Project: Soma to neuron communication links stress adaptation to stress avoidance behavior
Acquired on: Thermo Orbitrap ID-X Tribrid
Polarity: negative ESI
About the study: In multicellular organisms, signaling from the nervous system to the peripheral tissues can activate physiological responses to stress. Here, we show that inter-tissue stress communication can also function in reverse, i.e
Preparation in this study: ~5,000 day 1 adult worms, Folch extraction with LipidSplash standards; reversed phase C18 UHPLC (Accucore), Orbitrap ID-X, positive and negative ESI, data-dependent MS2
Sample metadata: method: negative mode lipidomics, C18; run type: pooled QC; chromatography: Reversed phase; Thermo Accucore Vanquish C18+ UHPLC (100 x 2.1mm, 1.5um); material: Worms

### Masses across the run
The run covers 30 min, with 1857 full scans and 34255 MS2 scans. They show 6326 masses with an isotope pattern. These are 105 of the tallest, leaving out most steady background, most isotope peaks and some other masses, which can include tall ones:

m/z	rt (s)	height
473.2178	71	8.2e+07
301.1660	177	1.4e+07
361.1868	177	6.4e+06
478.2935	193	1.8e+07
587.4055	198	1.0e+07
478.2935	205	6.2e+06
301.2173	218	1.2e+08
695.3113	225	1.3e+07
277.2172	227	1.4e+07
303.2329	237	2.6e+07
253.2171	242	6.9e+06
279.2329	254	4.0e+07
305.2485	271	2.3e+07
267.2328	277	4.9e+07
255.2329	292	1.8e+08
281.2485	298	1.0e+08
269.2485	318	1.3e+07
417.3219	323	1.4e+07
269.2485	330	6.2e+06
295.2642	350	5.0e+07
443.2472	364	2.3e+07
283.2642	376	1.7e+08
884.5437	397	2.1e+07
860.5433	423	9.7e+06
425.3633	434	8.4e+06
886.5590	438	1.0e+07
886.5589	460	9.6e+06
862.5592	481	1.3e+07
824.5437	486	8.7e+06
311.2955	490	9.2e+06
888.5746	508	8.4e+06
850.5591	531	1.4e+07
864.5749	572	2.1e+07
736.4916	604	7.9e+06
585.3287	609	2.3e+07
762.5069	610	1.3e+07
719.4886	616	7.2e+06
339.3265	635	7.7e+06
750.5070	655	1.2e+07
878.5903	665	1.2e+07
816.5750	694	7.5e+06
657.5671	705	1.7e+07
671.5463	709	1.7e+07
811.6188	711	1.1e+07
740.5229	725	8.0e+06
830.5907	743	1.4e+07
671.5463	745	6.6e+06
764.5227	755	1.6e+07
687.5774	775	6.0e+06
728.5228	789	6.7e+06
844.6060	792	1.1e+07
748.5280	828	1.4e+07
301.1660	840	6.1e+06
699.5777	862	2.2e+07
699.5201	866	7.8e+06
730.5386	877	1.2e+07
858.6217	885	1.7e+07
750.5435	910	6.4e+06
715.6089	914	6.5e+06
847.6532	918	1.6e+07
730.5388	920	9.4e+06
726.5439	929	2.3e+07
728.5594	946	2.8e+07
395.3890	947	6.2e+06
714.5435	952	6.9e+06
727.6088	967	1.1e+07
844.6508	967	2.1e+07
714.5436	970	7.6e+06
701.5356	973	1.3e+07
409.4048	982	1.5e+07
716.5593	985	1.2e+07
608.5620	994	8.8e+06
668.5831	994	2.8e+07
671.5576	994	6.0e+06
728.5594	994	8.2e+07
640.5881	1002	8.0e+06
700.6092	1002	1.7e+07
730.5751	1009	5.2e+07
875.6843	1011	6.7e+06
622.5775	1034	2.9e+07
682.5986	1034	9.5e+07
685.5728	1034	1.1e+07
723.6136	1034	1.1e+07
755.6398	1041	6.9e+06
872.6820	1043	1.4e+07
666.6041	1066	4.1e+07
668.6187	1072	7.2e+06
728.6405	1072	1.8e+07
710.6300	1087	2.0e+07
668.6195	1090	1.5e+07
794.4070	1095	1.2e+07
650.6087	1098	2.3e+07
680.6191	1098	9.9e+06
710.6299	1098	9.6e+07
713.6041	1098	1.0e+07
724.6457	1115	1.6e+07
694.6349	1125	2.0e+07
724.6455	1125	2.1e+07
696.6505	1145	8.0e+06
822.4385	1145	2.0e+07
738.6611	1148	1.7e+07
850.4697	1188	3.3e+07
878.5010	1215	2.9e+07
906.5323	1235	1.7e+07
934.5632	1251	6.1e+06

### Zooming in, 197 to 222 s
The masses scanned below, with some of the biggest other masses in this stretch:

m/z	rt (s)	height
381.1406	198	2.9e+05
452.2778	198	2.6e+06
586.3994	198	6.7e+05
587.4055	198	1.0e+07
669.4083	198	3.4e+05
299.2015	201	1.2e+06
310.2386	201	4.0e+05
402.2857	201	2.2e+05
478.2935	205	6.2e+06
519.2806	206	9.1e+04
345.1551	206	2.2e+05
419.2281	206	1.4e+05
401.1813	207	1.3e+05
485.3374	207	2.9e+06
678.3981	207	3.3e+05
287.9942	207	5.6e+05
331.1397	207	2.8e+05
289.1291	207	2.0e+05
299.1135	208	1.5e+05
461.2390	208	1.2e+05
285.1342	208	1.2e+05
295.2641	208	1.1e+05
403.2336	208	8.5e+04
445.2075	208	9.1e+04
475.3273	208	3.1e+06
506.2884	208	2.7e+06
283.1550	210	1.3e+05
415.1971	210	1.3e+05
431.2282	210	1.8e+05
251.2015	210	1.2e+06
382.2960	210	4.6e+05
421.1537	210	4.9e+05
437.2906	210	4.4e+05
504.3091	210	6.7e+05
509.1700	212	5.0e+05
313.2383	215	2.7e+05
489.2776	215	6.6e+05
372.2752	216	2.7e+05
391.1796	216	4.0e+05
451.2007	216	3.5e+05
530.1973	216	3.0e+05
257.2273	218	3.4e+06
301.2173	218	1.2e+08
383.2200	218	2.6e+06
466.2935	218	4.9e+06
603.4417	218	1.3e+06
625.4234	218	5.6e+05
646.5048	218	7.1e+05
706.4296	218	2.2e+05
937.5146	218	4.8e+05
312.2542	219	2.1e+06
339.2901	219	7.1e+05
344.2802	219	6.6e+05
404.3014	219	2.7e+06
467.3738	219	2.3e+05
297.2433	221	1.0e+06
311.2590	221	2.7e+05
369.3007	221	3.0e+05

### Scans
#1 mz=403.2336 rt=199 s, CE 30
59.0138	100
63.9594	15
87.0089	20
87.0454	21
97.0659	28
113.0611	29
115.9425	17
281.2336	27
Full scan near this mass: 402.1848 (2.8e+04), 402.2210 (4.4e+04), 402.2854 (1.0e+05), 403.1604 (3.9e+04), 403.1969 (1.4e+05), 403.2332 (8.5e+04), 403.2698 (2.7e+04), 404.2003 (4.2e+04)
Composition C20H35O8-; not identified further.
Peak assignments: 113.0611 C6H9O2- | 97.0659 C6H9O- | 87.0454 C4H7O2- | 87.0089 C3H3O3- | 59.0138 C2H3O2-

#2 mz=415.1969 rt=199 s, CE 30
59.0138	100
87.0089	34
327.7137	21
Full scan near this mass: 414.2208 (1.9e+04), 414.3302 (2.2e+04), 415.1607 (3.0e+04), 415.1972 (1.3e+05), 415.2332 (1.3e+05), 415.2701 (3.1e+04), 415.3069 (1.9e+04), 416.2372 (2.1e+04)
Composition C20H31O9-; not identified further.
Peak assignments: 87.0089 C3H3O3- | 59.0138 C2H3O2-

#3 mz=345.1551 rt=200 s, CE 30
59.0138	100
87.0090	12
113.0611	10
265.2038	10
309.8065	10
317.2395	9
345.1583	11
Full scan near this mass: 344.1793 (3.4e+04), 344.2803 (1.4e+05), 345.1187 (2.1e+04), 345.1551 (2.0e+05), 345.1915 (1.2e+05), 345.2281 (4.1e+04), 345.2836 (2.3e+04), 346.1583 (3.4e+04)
Composition C16H25O8-; not identified further.
Peak assignments: 345.1583 C16H25O8- (precursor) | 113.0611 C6H9O2- | 87.0090 C3H3O3- | 59.0138 C2H3O2-

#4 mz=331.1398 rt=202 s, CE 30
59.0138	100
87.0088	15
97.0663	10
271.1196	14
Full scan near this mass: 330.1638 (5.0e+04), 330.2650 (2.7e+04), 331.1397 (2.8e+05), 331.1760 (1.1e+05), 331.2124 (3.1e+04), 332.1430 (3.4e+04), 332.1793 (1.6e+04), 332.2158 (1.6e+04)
Composition C15H23O8-; not identified further.
Peak assignments: 271.1196 C13H19O6- loss of C2H4O2 | 97.0663 C6H9O- | 87.0088 C3H3O3- | 59.0138 C2H3O2-

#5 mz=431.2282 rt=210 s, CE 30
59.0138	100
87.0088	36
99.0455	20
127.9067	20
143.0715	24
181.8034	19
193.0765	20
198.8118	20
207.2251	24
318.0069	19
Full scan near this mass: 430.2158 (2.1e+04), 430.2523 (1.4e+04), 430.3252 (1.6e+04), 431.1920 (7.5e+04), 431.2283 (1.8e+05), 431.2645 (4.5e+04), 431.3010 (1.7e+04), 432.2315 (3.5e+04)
Composition C21H35O9-; not identified further. This scan alone may not settle the call.
Peak assignments: 143.0715 C7H11O3- | 99.0455 C5H7O2- | 87.0088 C3H3O3- | 59.0138 C2H3O2-

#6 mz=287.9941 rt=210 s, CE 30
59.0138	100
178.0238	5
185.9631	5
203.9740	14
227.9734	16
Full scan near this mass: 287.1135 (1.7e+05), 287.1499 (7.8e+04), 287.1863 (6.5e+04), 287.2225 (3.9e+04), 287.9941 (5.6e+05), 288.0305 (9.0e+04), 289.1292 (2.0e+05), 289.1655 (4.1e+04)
Mass differences fit C2H4O2 to 227.9734. Ranked ion formulas (unconfirmed): C6H11NO8PS-, score 0.30. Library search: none.

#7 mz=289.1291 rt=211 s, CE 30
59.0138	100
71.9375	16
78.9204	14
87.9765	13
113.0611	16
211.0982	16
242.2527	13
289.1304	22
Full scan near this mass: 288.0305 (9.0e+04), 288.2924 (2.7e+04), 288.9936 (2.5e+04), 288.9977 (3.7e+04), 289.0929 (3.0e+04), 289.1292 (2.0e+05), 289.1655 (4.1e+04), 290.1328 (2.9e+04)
Ion formula probably C13H21O7-.
Peak assignments: 289.1304 C13H21O7- (precursor) | 211.0982 C11H15O4- loss of C2H6O3 | 113.0611 C6H9O2- loss of C7H12O5 | 59.0138 C2H3O2-

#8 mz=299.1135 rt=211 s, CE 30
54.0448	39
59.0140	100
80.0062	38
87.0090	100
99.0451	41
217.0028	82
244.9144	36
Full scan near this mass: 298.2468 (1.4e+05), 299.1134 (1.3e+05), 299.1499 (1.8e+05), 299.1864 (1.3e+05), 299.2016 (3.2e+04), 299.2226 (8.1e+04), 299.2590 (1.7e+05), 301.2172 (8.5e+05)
Composition C14H19O7-; not identified further. This scan alone may not settle the call. The spectrum may be mixed.
Peak assignments: 99.0451 C5H7O2- | 87.0090 C3H3O3- | 59.0140 C2H3O2-

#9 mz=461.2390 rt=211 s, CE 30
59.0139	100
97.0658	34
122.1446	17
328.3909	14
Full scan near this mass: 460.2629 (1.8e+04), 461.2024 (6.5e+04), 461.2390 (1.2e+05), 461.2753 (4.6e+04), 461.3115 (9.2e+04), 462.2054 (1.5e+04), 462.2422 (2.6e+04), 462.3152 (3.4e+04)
Ion formula probably C22H37O10-. The spectrum may be mixed.
Peak assignments: 97.0658 C6H9O- | 59.0139 C2H3O2-

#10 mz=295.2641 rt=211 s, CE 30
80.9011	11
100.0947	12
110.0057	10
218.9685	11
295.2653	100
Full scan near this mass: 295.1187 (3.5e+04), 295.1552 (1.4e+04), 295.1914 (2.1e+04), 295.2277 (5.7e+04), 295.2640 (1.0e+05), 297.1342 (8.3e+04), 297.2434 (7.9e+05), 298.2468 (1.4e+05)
Composition C19H35O2-; not identified further. This scan alone may not settle the call. The spectrum may be mixed.

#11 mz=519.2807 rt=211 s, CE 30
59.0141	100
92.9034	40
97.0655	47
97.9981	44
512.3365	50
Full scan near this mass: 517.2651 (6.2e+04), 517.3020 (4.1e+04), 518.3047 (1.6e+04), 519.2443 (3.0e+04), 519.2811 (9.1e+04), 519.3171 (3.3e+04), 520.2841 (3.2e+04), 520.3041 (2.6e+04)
Ion formula probably C25H43O11-. This ion alone may not settle the call.
Peak assignments: 97.0655 C6H9O- | 59.0141 C2H3O2-

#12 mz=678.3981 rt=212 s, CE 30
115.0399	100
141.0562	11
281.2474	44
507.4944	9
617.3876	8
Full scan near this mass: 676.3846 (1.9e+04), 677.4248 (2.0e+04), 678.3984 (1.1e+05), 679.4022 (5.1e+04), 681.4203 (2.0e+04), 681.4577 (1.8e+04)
Ion formula probably C33H61NO11P-. This scan alone may not settle the call.
Peak assignments: 141.0562 C7H9O3- | 115.0399 C5H7O3-

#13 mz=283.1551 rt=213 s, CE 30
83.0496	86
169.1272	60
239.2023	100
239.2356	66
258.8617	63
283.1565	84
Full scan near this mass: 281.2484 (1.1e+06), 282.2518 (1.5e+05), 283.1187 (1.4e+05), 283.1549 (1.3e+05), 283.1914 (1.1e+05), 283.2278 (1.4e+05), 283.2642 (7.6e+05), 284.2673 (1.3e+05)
Ion formula probably C15H23O5-. This scan alone may not settle the call. The spectrum may be mixed.

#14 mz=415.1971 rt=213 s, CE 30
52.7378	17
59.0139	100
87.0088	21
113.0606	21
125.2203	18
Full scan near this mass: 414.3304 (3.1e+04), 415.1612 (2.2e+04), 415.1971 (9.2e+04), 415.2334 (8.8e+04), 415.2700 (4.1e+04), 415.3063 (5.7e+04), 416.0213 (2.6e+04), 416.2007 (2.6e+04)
Composition C20H31O9-; not identified further. The spectrum may be mixed.
Peak assignments: 113.0606 C6H9O2- | 87.0088 C3H3O3- | 59.0139 C2H3O2-

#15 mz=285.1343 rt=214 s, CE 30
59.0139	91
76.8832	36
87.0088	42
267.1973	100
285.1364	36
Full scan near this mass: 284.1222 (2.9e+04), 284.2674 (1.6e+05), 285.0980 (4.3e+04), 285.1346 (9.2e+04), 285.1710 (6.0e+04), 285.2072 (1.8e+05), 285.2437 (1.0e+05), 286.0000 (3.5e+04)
Ion formula probably C14H21O6-. This scan alone may not settle the call. The spectrum may be mixed.

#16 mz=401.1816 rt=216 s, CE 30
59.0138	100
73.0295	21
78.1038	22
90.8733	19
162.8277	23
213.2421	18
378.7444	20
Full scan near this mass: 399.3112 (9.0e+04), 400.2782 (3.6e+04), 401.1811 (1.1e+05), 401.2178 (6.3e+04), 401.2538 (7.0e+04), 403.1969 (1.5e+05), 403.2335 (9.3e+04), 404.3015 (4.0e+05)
Ion formula probably C19H29O9-. This scan alone may not settle the call. The spectrum may be mixed.
Peak assignments: 73.0295 C3H5O2- | 59.0138 C2H3O2-

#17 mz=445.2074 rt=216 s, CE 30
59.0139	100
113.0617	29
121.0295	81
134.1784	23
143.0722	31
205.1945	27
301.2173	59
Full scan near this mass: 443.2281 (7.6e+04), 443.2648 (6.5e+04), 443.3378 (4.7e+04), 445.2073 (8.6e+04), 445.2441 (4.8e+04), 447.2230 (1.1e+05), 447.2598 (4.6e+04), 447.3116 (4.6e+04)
Ion formula probably C21H33O10-. This ion alone may not settle the call.
Peak assignments: 143.0722 C7H11O3- | 121.0295 C7H5O2- | 113.0617 C6H9O2- | 59.0139 C2H3O2-

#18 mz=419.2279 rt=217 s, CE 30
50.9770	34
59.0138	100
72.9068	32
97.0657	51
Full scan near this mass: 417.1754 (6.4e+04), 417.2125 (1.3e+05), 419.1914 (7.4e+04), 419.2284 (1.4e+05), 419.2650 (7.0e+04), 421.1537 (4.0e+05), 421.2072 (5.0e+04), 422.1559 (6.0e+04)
Ion formula probably C20H35O9-. This scan alone may not settle the call. The spectrum may be mixed.
Peak assignments: 97.0657 C6H9O- | 59.0138 C2H3O2-

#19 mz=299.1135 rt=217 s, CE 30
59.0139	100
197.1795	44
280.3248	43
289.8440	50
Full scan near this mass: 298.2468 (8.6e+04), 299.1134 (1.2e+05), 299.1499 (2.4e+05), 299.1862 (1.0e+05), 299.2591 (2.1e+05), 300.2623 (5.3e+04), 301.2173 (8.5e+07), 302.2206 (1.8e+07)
Ion formula probably C14H19O7-. The spectrum may be mixed.

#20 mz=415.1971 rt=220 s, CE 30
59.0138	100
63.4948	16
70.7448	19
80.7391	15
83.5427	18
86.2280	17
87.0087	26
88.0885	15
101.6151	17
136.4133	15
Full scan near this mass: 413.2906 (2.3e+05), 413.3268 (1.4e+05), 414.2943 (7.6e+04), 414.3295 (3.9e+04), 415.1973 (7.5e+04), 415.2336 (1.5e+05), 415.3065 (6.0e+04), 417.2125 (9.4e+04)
Ion formula probably C20H31O9-. The spectrum may be mixed.
Peak assignments: 87.0087 C3H3O3- | 59.0138 C2H3O2-

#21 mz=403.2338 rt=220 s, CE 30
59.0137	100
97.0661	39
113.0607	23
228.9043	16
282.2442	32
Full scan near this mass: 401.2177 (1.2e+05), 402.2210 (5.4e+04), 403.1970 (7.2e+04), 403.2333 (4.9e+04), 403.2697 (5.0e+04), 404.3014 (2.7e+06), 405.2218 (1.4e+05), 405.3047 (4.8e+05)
Composition C20H35O8-; not identified further. This scan alone may not settle the call. The spectrum may be mixed.
Peak assignments: 113.0607 C6H9O2- | 97.0661 C6H9O- | 59.0137 C2H3O2-

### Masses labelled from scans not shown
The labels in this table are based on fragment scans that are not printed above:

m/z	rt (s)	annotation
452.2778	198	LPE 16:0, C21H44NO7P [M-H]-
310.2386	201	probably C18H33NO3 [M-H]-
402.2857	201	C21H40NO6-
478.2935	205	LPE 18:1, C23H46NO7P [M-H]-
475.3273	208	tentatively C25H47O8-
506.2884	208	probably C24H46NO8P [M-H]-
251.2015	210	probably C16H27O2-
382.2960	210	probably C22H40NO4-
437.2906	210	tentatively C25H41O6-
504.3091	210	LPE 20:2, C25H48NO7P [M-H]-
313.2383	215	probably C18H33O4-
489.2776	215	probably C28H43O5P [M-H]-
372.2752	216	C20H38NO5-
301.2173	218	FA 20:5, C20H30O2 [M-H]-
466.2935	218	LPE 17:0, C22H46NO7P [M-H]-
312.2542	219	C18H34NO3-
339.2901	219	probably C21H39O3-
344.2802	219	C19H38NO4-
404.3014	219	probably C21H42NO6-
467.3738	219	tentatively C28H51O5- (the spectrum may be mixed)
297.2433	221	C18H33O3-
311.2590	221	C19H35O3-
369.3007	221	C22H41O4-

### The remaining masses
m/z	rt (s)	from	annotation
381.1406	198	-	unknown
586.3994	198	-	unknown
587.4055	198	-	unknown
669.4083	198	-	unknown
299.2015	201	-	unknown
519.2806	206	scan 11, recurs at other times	tentatively C25H43O11- (perhaps background, or a peak's tail)
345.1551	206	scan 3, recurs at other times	C16H25O8- (perhaps background, or a peak's tail)
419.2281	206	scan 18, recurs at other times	tentatively C20H35O9- (the spectrum may be mixed) (perhaps background, or a peak's tail)
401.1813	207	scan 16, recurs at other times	tentatively C19H29O9- (the spectrum may be mixed) (perhaps background, or a peak's tail)
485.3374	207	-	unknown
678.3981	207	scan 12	tentatively C33H61NO11P-
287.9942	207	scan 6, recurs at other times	unknown (perhaps background, or a peak's tail)
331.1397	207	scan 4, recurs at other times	C15H23O8- (perhaps background, or a peak's tail)
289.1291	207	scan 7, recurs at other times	tentatively C13H21O7- (perhaps background, or a peak's tail)
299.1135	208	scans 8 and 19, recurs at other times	probably C14H19O7- (the spectrum may be mixed) (perhaps background, or a peak's tail)
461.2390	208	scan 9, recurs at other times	tentatively C22H37O10- (the spectrum may be mixed) (perhaps background, or a peak's tail)
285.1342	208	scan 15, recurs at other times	tentatively C14H21O6- (the spectrum may be mixed) (perhaps background, or a peak's tail)
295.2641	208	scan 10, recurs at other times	probably C19H35O2- (the spectrum may be mixed) (perhaps background, or a peak's tail)
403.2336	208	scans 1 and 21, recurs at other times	C20H35O8- (perhaps background, or a peak's tail)
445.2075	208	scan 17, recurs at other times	tentatively C21H33O10- (perhaps background, or a peak's tail)
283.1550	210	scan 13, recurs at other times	tentatively C15H23O5- (the spectrum may be mixed) (perhaps background, or a peak's tail)
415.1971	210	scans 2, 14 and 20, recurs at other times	C20H31O9- (perhaps background, or a peak's tail)
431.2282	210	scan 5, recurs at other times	probably C21H35O9- (perhaps background, or a peak's tail)
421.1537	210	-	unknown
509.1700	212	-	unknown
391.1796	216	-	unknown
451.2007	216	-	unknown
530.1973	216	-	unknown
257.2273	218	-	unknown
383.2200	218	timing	probably [M-H+CH3COONa]- of the molecule that gives 301.2173 (FA 20:5)
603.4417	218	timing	probably [2M-H]- of the molecule that gives 301.2173 (FA 20:5)
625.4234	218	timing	probably [2M+Na-2H]- of the molecule that gives 301.2173 (FA 20:5)
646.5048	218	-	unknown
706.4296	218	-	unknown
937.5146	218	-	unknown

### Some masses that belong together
- At 218 s, 4 masses probably come from one molecule, FA 20:5 (C20H30O2): 301.2173 [M-H]-, 383.2200 [M-H+CH3COONa]-, 603.4417 [2M-H]- and 625.4234 [2M+Na-2H]-.